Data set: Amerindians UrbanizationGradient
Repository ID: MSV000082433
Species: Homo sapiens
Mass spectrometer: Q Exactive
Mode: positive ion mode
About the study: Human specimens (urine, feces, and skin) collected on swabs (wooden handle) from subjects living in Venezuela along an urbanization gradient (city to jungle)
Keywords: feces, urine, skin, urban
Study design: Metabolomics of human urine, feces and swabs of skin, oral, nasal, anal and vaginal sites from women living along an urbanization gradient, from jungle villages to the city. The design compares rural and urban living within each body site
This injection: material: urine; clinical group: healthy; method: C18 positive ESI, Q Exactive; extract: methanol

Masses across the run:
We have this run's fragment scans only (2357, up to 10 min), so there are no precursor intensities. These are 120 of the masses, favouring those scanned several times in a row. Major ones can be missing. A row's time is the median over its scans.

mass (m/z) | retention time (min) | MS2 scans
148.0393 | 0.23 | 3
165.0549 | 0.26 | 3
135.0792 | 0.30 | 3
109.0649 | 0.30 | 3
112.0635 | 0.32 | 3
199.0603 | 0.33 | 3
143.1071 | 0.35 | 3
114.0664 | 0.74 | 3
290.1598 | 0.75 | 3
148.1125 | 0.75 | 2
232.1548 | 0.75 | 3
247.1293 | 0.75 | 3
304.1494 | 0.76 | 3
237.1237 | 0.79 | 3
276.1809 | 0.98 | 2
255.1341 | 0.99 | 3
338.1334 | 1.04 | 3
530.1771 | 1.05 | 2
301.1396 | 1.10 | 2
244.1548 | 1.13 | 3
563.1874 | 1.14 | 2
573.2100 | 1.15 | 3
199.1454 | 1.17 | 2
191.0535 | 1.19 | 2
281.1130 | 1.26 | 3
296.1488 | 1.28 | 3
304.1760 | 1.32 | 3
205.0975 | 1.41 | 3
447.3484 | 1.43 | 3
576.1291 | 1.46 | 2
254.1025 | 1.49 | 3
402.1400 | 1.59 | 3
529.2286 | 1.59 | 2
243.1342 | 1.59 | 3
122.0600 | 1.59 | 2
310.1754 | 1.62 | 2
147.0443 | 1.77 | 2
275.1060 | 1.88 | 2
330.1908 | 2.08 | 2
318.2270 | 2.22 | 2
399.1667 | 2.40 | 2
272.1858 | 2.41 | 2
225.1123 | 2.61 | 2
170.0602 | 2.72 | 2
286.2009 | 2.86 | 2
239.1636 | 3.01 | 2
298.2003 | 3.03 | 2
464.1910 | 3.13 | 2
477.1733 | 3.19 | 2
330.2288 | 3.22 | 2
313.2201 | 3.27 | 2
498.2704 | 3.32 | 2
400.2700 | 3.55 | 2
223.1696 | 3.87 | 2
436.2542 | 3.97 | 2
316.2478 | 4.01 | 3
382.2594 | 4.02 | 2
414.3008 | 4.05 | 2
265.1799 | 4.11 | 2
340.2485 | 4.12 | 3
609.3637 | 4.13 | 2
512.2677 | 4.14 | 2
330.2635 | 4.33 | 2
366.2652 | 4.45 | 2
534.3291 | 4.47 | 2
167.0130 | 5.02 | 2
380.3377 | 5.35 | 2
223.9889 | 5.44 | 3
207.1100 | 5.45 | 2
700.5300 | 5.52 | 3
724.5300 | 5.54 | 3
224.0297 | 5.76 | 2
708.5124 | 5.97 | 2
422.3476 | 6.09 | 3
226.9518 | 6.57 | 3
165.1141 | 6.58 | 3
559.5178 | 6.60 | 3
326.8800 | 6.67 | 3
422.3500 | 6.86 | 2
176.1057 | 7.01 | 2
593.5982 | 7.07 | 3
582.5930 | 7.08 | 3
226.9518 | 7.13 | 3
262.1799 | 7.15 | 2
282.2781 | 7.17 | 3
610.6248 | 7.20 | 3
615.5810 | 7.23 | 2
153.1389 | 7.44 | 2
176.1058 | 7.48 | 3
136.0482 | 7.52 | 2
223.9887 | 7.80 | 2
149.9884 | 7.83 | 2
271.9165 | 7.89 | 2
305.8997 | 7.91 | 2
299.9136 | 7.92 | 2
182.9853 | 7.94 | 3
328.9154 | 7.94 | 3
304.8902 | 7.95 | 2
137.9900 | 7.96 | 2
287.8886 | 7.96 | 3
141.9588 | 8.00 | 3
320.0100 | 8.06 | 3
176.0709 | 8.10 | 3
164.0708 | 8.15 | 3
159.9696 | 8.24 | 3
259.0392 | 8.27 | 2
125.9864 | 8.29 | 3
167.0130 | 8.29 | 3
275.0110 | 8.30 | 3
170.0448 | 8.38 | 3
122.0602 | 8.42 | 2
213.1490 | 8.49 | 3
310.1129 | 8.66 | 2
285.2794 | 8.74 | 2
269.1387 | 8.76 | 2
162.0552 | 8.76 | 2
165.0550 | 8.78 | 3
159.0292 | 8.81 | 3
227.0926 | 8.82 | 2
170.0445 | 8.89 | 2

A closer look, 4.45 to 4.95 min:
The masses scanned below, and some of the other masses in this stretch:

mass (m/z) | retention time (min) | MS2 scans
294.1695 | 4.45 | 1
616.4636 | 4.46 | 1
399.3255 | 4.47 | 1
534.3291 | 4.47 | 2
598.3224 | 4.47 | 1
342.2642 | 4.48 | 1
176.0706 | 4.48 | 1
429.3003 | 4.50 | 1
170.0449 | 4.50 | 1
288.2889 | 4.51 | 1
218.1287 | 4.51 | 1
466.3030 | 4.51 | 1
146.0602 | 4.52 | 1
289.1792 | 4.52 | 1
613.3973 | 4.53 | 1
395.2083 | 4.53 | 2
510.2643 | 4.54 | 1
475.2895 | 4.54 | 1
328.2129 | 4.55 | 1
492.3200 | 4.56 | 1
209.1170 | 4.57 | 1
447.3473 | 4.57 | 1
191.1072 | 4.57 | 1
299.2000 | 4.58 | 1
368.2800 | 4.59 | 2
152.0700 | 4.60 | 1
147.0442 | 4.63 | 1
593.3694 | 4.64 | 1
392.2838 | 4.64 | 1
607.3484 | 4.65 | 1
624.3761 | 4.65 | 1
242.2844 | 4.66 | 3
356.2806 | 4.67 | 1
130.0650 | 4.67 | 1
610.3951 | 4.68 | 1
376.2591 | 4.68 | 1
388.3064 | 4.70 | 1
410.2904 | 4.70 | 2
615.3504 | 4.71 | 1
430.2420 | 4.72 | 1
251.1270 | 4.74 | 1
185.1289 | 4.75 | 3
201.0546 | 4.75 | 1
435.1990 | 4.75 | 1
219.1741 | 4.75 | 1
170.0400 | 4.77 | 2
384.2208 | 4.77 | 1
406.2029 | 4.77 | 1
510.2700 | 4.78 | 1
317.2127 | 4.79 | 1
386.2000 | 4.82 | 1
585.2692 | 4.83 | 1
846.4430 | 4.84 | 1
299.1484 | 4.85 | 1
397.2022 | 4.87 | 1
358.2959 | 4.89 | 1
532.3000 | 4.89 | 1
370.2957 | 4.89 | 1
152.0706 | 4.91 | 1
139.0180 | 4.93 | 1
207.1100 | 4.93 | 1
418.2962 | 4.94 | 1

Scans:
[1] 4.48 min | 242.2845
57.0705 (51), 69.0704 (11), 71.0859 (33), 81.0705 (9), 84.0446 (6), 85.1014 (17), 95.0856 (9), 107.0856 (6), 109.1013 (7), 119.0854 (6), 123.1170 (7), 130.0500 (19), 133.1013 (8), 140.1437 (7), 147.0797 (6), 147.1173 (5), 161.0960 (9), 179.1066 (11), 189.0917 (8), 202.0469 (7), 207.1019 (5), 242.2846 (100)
Composition C16H36N+; not identified further. A better scan would help confirm this.

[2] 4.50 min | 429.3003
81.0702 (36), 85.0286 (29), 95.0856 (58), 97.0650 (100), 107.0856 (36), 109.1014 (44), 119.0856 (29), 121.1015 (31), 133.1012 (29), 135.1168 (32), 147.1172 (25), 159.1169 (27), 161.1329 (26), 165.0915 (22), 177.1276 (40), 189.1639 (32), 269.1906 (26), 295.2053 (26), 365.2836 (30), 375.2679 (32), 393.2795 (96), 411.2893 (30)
Level 3: related to the [M+H]+ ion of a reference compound, CC(CCCC(C)C1CCC2C3C(O)C=C4CC(=O)CCC4(C)C3CCC12C)C(=O)O, with -H2 (-2.0157 Da). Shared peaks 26, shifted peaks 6. Ion C27H41O4+, neutral C27H40O4. Treat the relationship as a lead only.
Fragment ions: 81.0702 C6H9+ | 95.0856 C7H11+ | 97.0650 C6H9O+ | 107.0856 C8H11+ | 119.0856 C9H11+ | 133.1012 C10H13+ | 135.1168 C10H15+ | 147.1172 C11H15+ | 159.1169 C12H15+ | 161.1329 C12H17+ | 177.1276 C12H17O+ | 269.1906 C19H25O+ | 295.2053 C21H27O+ | 365.2836 C26H37O+ (CH2O2 + H2O lost) | 375.2679 C27H35O+ (3 H2O lost) | 393.2795 C27H37O2+ (2 H2O lost) | 411.2893 C27H39O3+ (H2O lost)

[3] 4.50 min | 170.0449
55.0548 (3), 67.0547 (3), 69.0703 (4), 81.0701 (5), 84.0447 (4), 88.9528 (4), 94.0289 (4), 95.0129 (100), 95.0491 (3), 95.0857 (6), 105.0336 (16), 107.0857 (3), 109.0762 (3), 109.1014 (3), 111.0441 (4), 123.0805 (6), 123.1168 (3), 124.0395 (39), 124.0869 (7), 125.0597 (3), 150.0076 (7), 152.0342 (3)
Likely N-(2-furoyl)glycine, O=C(O)CNC(=O)c1ccco1 or a close isomer (C7H7NO4, [M+H]+).
Fragment ions: 94.0289 C5H4NO+ (C2H4O3 lost) | 95.0129 C5H3O2+ (C2H5NO2 lost) | 111.0441 C6H7O2+ (CHNO2 lost) | 124.0395 C6H6NO2+ (CH2O2 lost)
Possible structures for C7H7NO4 [M+H]+ (probability): N-(2-furoyl)glycine, O=C(O)CNC(=O)c1ccco1, p=0.41 | not listed, p=0.59

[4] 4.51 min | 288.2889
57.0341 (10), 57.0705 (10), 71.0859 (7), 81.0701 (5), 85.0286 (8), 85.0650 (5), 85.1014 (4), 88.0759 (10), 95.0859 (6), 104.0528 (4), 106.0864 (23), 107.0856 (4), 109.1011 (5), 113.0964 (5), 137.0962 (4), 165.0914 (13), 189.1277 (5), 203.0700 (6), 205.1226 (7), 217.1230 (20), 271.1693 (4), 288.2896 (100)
Best ion formula, uncertain: C17H38NO2+. A better scan would help confirm this.

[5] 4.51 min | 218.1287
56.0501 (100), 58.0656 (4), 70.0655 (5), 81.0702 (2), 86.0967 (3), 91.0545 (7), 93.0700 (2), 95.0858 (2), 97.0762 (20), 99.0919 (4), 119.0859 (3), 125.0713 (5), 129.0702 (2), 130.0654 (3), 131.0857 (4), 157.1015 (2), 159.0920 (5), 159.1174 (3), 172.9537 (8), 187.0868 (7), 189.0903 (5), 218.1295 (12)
Likely Noramidopyrine, CNc1c(C)n(C)n(-c2ccccc2)c1=O (C12H15N3O, [M+H]+). Likely class: Azoles.
Fragment ions: 56.0501 C3H6N+ | 70.0655 C4H8N+ | 91.0545 C7H7+ | 97.0762 C5H9N2+ | 125.0713 C6H9N2O+ (C6H7N lost) | 131.0857 C10H11+ (C2H5N3O lost) | 159.0920 C10H11N2+ (C2H5NO lost) | 187.0868 C11H11N2O+ (CH5N lost) | 218.1295 precursor
Possible structures for C12H15N3O [M+H]+ (probability): Noramidopyrine, CNc1c(C)n(C)n(-c2ccccc2)c1=O, p=0.88 | not listed, p=0.12

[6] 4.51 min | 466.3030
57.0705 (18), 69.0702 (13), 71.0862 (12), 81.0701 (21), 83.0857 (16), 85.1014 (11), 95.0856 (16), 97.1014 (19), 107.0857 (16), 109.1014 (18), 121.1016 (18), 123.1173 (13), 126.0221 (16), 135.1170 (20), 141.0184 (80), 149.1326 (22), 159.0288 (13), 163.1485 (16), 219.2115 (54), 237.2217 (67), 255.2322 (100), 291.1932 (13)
C22H44NO9+; most likely C22H40O9 as [M+NH4]+. No structure assigned.
Fragment ions: 57.0705 C4H9+ | 69.0702 C5H9+ | 71.0862 C5H11+ | 81.0701 C6H9+ | 83.0857 C6H11+ | 85.1014 C6H13+ | 95.0856 C7H11+ | 97.1014 C7H13+ | 107.0857 C8H11+ | 109.1014 C8H13+ | 121.1016 C9H13+ | 123.1173 C9H15+ | 135.1170 C10H15+ | 141.0184 C6H5O4+ | 149.1326 C11H17+ | 159.0288 C6H7O5+ | 163.1485 C12H19+ | 219.2115 C16H27+ | 237.2217 C16H29O+ | 255.2322 C16H31O2+

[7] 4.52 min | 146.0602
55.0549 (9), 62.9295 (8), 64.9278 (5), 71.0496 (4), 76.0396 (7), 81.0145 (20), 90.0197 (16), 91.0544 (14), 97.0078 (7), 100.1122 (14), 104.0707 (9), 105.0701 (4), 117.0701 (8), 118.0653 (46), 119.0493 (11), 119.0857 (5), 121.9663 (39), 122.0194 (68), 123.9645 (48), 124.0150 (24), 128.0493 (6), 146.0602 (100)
Best ion formula, uncertain: C9H8NO+. Much of the strong signal is not assigned to this ion.

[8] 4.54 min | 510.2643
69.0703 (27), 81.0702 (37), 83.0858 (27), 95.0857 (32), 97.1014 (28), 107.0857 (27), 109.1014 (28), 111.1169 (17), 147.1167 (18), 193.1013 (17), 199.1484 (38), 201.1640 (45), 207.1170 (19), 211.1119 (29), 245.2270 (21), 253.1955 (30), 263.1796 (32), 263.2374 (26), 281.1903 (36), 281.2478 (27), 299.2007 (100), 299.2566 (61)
Low-mass fragments fit 147.1167 C11H15+, 111.1169 C8H15+, 109.1014 C8H13+, 107.0857 C8H11+, 97.1014 C7H13+, 95.0857 C7H11+, 83.0858 C6H11+, 81.0702 C6H9+, 69.0703 C5H9+. Candidate ion formulas, none certain: C25H40N3O6S+ 0.14. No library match.

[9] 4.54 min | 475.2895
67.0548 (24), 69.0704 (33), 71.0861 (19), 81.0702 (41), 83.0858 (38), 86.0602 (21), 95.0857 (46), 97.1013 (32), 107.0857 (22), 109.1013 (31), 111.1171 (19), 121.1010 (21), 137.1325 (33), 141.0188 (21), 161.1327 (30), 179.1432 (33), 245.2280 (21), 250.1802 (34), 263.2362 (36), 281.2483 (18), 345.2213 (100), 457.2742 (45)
Best ion formula, uncertain: C24H43O9+. This ion alone may not settle the call.
Fragment ions: 67.0548 C5H7+ | 69.0704 C5H9+ | 71.0861 C5H11+ | 81.0702 C6H9+ | 83.0858 C6H11+ | 95.0857 C7H11+ | 97.1013 C7H13+ | 107.0857 C8H11+ | 109.1013 C8H13+ | 111.1171 C8H15+ | 121.1010 C9H13+ | 137.1325 C10H17+ | 141.0188 C6H5O4+ | 161.1327 C12H17+ | 179.1432 C12H19O+ | 263.2362 C18H31O+ | 281.2483 C18H33O2+

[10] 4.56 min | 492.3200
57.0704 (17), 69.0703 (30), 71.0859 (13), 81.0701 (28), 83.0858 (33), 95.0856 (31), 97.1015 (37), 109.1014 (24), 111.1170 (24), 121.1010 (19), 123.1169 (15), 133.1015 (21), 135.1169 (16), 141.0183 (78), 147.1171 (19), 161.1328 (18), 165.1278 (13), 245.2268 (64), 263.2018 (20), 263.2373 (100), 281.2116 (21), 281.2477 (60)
Low-mass fragments fit 165.1278 C11H17O+, 161.1328 C12H17+, 147.1171 C11H15+, 135.1169 C10H15+, 133.1015 C10H13+, 123.1169 C9H15+, 121.1010 C9H13+, 111.1170 C8H15+, 109.1014 C8H13+, 97.1015 C7H13+, 95.0856 C7H11+, 83.0858 C6H11+, 81.0701 C6H9+, 71.0859 C5H11+, 69.0703 C5H9+, 57.0704 C4H9+. Formula: undetermined. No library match.

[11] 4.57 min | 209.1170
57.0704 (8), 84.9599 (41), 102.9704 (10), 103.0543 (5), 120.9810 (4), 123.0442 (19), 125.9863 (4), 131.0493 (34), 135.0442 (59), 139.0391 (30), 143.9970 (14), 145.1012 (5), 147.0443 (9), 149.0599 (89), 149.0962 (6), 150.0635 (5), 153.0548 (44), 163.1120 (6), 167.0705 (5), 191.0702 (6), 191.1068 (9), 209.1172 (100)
Composition C12H17O3+; not identified further. A better scan would help confirm this.
Fragment ions: 57.0704 C4H9+ | 103.0543 C8H7+ | 123.0442 C7H7O2+ (C5H10O lost) | 131.0493 C9H7O+ | 135.0442 C8H7O2+ (C4H10O lost) | 139.0391 C7H7O3+ (C5H10 lost) | 145.1012 C11H13+ (CH2O2 + H2O lost) | 147.0443 C9H7O2+ | 149.0599 C9H9O2+ (C3H8O lost) | 149.0962 C10H13O+ (C2H4O2 lost) | 153.0548 C8H9O3+ (C4H8 lost) | 163.1120 C11H15O+ (CH2O2 lost) | 167.0705 C9H11O3+ (C3H6 lost) | 191.1068 C12H15O2+ (H2O lost) | 209.1172 precursor

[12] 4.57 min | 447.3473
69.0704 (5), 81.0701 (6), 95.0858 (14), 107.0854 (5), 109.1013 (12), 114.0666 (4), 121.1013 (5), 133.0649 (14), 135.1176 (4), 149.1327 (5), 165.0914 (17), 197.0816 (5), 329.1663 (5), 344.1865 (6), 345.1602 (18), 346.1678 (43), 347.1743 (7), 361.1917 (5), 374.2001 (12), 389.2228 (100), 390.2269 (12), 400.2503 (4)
Composition C28H47O4+; not identified further. A better scan would help confirm this. Much of the strong signal is not assigned to this ion.

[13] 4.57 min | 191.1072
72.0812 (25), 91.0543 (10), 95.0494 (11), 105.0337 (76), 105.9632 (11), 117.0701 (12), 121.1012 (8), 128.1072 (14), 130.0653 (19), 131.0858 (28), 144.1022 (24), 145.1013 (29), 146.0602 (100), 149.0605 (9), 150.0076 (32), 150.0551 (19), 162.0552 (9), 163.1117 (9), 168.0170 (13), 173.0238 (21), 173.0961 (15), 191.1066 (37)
Composition C12H15O2+; not identified further. A better scan would help confirm this. Much of the strong signal is not assigned to this ion.

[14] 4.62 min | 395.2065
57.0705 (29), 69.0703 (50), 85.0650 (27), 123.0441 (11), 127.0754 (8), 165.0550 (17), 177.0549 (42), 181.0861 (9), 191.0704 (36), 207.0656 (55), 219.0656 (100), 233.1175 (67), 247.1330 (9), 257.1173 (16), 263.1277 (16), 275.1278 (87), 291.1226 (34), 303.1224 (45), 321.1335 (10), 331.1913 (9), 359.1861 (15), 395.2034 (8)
Probably not a sample metabolite as such: calcium adduct ion, CaC15H35N2O7+.

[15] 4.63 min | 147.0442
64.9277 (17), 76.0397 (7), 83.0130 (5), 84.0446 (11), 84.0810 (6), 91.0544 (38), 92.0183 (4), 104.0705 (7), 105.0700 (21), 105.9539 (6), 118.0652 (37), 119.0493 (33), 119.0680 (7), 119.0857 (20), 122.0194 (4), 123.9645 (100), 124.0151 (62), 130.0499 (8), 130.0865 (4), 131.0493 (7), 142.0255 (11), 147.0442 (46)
Composition C9H7O2+; not identified further. Much of the strong signal is not assigned to this ion.

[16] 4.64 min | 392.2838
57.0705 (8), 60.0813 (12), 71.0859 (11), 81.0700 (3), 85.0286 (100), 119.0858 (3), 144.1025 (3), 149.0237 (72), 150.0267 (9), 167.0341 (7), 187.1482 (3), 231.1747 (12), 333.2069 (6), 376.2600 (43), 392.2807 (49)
Low-mass fragments fit 85.0286 C4H5O2+, 71.0859 C5H11+, 60.0813 C3H10N+, 57.0705 C4H9+. Formula: undetermined. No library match.

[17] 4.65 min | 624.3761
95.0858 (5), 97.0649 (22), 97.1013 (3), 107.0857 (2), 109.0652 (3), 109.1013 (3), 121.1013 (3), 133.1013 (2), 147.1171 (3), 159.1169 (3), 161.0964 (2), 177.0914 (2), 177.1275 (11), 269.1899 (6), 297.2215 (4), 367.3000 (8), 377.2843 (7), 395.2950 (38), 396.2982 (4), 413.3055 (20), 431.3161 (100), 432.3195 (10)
C33H54NO10+; most likely C33H50O10 as [M+NH4]+. No structure assigned. Likely class: Steroids and steroid derivatives.
Fragment ions: 95.0858 C7H11+ | 97.0649 C6H9O+ | 177.1275 C12H17O+ | 269.1899 C19H25O+ | 367.3000 C26H39O+ | 395.2950 C27H39O2+ | 413.3055 C27H41O3+ | 431.3161 C27H43O4+

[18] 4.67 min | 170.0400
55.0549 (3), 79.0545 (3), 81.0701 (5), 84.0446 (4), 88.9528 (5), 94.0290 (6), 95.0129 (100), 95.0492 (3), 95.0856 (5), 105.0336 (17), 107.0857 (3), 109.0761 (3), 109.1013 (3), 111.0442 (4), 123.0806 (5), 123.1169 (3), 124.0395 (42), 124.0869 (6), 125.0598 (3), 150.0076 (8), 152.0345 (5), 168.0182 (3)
Low-mass fragments fit 95.0129 C5H3O2+, 94.0290 C5H4NO+. Formula: undetermined. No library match.

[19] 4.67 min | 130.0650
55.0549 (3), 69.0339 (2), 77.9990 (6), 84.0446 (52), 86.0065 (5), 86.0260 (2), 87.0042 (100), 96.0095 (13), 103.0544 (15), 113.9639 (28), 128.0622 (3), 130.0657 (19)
Losses from the precursor: HCN to 103.0544. Low-mass fragments fit 103.0544 C8H7+. Formula: undetermined. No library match.

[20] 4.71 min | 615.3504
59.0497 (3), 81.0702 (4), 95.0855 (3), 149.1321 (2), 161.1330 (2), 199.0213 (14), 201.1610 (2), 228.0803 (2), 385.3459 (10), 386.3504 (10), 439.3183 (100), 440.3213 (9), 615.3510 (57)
Tentatively C=C1CCC(O)CC1=CC=C1CCCC2(C)C1CCC2C(C)CCC(OC1OC(C(=O)O)C(O)C(O)C1O)C(C)(C)O or a related isomer (C33H52O9, [M+Na]+).
Fragment ions: 81.0702 C6H9+ | 199.0213 C6H8NaO6+ | 439.3183 C27H44NaO3+ | 615.3510 precursor
Possible structures for C33H52O9 [M+Na]+ (probability): C=C1CCC(O)CC1=CC=C1CCCC2(C)C1CCC2C(C)CCC(OC1OC(C(=O)O)C(O)C(O)C1O)C(C)(C)O, p=0.34 | not listed, p=0.66

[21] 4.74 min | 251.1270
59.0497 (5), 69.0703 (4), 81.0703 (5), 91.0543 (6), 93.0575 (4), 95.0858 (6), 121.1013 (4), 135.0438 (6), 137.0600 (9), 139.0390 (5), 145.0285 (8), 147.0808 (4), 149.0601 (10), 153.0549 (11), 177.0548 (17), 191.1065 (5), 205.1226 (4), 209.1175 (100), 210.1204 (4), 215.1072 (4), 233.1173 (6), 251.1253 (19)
Best ion formula, uncertain: C14H19O4+.
Fragment ions: 59.0497 C3H7O+ | 69.0703 C5H9+ | 81.0703 C6H9+ | 91.0543 C7H7+ | 95.0858 C7H11+ | 121.1013 C9H13+ | 135.0438 C8H7O2+ | 137.0600 C8H9O2+ | 139.0390 C7H7O3+ | 149.0601 C9H9O2+ | 153.0549 C8H9O3+ (C6H10O lost) | 177.0548 C10H9O3+ (C4H10O lost) | 191.1065 C12H15O2+ (C2H4O2 lost) | 209.1175 C12H17O3+ (C2H2O lost) | 233.1173 C14H17O3+ (H2O lost) | 251.1253 precursor

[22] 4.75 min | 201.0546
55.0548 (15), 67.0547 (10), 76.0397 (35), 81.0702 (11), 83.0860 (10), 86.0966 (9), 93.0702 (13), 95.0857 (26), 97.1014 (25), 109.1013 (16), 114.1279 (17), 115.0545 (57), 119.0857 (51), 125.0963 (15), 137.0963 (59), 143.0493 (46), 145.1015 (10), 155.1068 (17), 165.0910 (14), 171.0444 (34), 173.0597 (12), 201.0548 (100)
Losses from the precursor: CO to 173.0597, CH2O to 171.0444, C3H2O3 to 115.0545. Low-mass fragments fit 115.0545 C9H7+, 76.0397 C2H6NO2+, 67.0547 C5H7+, 55.0548 C4H7+. Formula: undetermined. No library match.

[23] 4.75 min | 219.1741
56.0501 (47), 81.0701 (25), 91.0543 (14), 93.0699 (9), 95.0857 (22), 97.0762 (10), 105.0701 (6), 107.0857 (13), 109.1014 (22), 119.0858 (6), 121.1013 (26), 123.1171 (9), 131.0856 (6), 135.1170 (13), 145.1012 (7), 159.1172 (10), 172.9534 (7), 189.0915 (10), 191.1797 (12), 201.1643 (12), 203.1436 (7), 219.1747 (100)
Composition C15H23O+; not identified further.
Fragment ions: 81.0701 C6H9+ | 91.0543 C7H7+ | 93.0699 C7H9+ | 95.0857 C7H11+ | 105.0701 C8H9+ | 107.0857 C8H11+ | 109.1014 C8H13+ | 119.0858 C9H11+ | 121.1013 C9H13+ (C6H10O lost) | 123.1171 C9H15+ (C6H8O lost) | 131.0856 C10H11+ (C5H12O lost) | 135.1170 C10H15+ (C5H8O lost) | 145.1012 C11H13+ (C4H10O lost) | 159.1172 C12H15+ (C3H8O lost) | 191.1797 C14H23+ (CO lost) | 201.1643 C15H21+ (H2O lost) | 203.1436 C14H19O+ (CH4 lost) | 219.1747 precursor

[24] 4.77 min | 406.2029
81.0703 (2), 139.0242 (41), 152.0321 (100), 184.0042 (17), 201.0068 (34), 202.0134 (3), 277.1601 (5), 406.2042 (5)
Best ion formula, uncertain: C20H33NNaO4S+. Likely class: Prenol lipids.
Fragment ions: 152.0321 C5H7NNaO3+ | 277.1601 C15H26NaOS+ | 406.2042 precursor

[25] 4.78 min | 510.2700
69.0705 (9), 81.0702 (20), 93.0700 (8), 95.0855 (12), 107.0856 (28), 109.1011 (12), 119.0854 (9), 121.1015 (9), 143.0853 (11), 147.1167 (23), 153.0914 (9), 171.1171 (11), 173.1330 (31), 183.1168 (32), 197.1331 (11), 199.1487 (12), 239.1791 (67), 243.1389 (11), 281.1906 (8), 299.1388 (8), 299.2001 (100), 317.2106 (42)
Best ion formula, uncertain: C26H40NO9+.
Fragment ions: 69.0705 C5H9+ | 81.0702 C6H9+ | 93.0700 C7H9+ | 95.0855 C7H11+ | 107.0856 C8H11+ | 109.1011 C8H13+ | 119.0854 C9H11+ | 121.1015 C9H13+ | 143.0853 C11H11+ | 147.1167 C11H15+ | 153.0914 C9H13O2+ | 171.1171 C13H15+ | 173.1330 C13H17+ | 183.1168 C14H15+ | 197.1331 C15H17+ | 199.1487 C15H19+ | 239.1791 C18H23+ | 243.1389 C16H19O2+ | 281.1906 C20H25O+ | 299.2001 C20H27O2+ | 317.2106 C20H29O3+

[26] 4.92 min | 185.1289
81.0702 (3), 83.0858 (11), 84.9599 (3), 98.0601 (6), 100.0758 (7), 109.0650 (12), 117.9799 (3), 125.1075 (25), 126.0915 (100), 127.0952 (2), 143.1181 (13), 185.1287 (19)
C9H17N2O2+; most likely C9H16N2O2 as [M+H]+. No structure assigned.
Fragment ions: 83.0858 C6H11+ | 98.0601 C5H8NO+ (C4H9NO lost) | 100.0758 C5H10NO+ (C4H7NO lost) | 109.0650 C7H9O+ (C2H8N2O lost) | 125.1075 C7H13N2+ (C2H4O2 lost) | 126.0915 C7H12NO+ (C2H5NO lost) | 143.1181 C7H15N2O+ (C2H2O lost) | 185.1287 precursor
Possible structures for C9H16N2O2 [M+H]+ (probability): N-[3-(2-oxopyrrolidin-1-yl)propyl]acetamide, CC(=O)NCCCN1CCCC1=O, p=0.35 | not listed, p=0.65

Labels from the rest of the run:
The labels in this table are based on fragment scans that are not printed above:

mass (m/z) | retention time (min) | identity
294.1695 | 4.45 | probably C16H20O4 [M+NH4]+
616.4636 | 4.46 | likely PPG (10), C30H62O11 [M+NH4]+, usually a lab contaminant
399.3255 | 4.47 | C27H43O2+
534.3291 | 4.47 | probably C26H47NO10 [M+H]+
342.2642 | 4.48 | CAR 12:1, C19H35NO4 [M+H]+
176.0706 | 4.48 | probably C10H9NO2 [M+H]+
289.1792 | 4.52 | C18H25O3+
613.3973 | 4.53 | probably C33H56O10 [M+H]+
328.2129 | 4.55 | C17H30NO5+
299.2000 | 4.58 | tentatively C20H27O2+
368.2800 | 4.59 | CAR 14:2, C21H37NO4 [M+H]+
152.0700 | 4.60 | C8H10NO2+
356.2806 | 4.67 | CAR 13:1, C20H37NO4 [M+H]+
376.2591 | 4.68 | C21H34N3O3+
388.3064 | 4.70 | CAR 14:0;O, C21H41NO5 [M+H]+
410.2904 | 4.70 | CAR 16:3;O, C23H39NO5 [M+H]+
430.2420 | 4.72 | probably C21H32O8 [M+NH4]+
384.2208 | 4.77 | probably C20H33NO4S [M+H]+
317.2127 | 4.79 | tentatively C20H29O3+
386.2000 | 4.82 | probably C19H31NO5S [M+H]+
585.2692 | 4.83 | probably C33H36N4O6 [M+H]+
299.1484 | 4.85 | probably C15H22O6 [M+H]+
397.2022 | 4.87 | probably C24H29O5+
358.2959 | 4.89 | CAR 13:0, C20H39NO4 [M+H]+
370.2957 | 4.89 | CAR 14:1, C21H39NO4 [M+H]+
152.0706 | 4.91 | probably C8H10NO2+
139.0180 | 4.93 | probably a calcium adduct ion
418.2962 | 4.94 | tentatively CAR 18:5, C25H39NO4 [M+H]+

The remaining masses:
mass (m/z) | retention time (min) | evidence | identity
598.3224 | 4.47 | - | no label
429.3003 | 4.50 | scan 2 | probably C27H40O4 [M+H]+
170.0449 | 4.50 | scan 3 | likely N-(2-furoyl)glycine or an isomer, C7H7NO4 [M+H]+
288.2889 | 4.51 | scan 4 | tentatively C17H38NO2+
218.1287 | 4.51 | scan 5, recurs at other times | likely Noramidopyrine, C12H15N3O [M+H]+ (perhaps background, or a peak's tail)
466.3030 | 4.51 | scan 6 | probably C22H40O9 [M+NH4]+
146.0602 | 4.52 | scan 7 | tentatively C9H8NO+ (the spectrum may be mixed)
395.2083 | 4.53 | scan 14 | probably a calcium adduct ion
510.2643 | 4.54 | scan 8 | no label
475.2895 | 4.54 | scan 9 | tentatively C24H43O9+
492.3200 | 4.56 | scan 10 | no label
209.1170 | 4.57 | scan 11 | probably C12H17O3+
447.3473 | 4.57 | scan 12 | probably C28H47O4+ (the spectrum may be mixed)
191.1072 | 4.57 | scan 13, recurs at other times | probably C12H15O2+ (the spectrum may be mixed) (perhaps background, or a peak's tail)
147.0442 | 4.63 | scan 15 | probably C9H7O2+ (the spectrum may be mixed)
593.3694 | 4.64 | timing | probably [M+H]+ of the molecule that gives 615.3504 (C33H52O9)
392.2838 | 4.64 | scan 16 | no label
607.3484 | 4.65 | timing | probably [M+H]+ of the molecule that gives 624.3761 (C33H50O10)
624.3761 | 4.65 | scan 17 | probably C33H50O10 [M+NH4]+
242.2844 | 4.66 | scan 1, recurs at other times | probably C16H36N+ (perhaps background, or a peak's tail)
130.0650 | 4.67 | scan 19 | no label
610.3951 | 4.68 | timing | probably [M+NH4]+ of the molecule that gives 615.3504 (C33H52O9)
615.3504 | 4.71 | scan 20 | tentatively C=C1CCC(O)CC1=CC=C1CCCC2(C)C1CCC2C(C)CCC(OC1OC(C(=O)O)C(O)C(O)C1O)C(C)(C)O or an isomer, C33H52O9 [M+Na]+
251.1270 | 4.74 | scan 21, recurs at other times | tentatively C14H19O4+ (perhaps background, or a peak's tail)
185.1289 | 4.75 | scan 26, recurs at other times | probably C9H16N2O2 [M+H]+ (perhaps background, or a peak's tail)
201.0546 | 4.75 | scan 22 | no label
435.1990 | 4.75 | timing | probably [M+Na]+ of the molecule that gives 430.2420 (C21H32O8)
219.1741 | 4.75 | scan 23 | C15H23O+
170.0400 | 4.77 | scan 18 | no label
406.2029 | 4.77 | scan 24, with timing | probably [M+Na]+ of the molecule that gives 384.2208 (C20H33NO4S)
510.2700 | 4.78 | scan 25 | tentatively C26H40NO9+
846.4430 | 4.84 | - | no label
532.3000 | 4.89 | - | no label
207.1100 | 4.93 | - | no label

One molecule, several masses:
- At 4.65 min, 2 masses probably come from one molecule, C33H50O10: 624.3761 [M+NH4]+ and 607.3484 [M+H]+.
- At 4.71 min, 3 masses probably come from one molecule, tentatively C=C1CCC(O)CC1=CC=C1CCCC2(C)C1CCC2C(C)CCC(OC1OC(C(=O)O)C(O)C(O)C1O)C(C)(C)O or an isomer (C33H52O9): 615.3504 [M+Na]+, 593.3694 [M+H]+ and 610.3951 [M+NH4]+.
- At 4.72 min, 2 masses probably come from one molecule, C21H32O8: 430.2420 [M+NH4]+ and 435.1990 [M+Na]+.
- At 4.77 min, 2 masses probably come from one molecule, C20H33NO4S: 384.2208 [M+H]+ and 406.2029 [M+Na]+.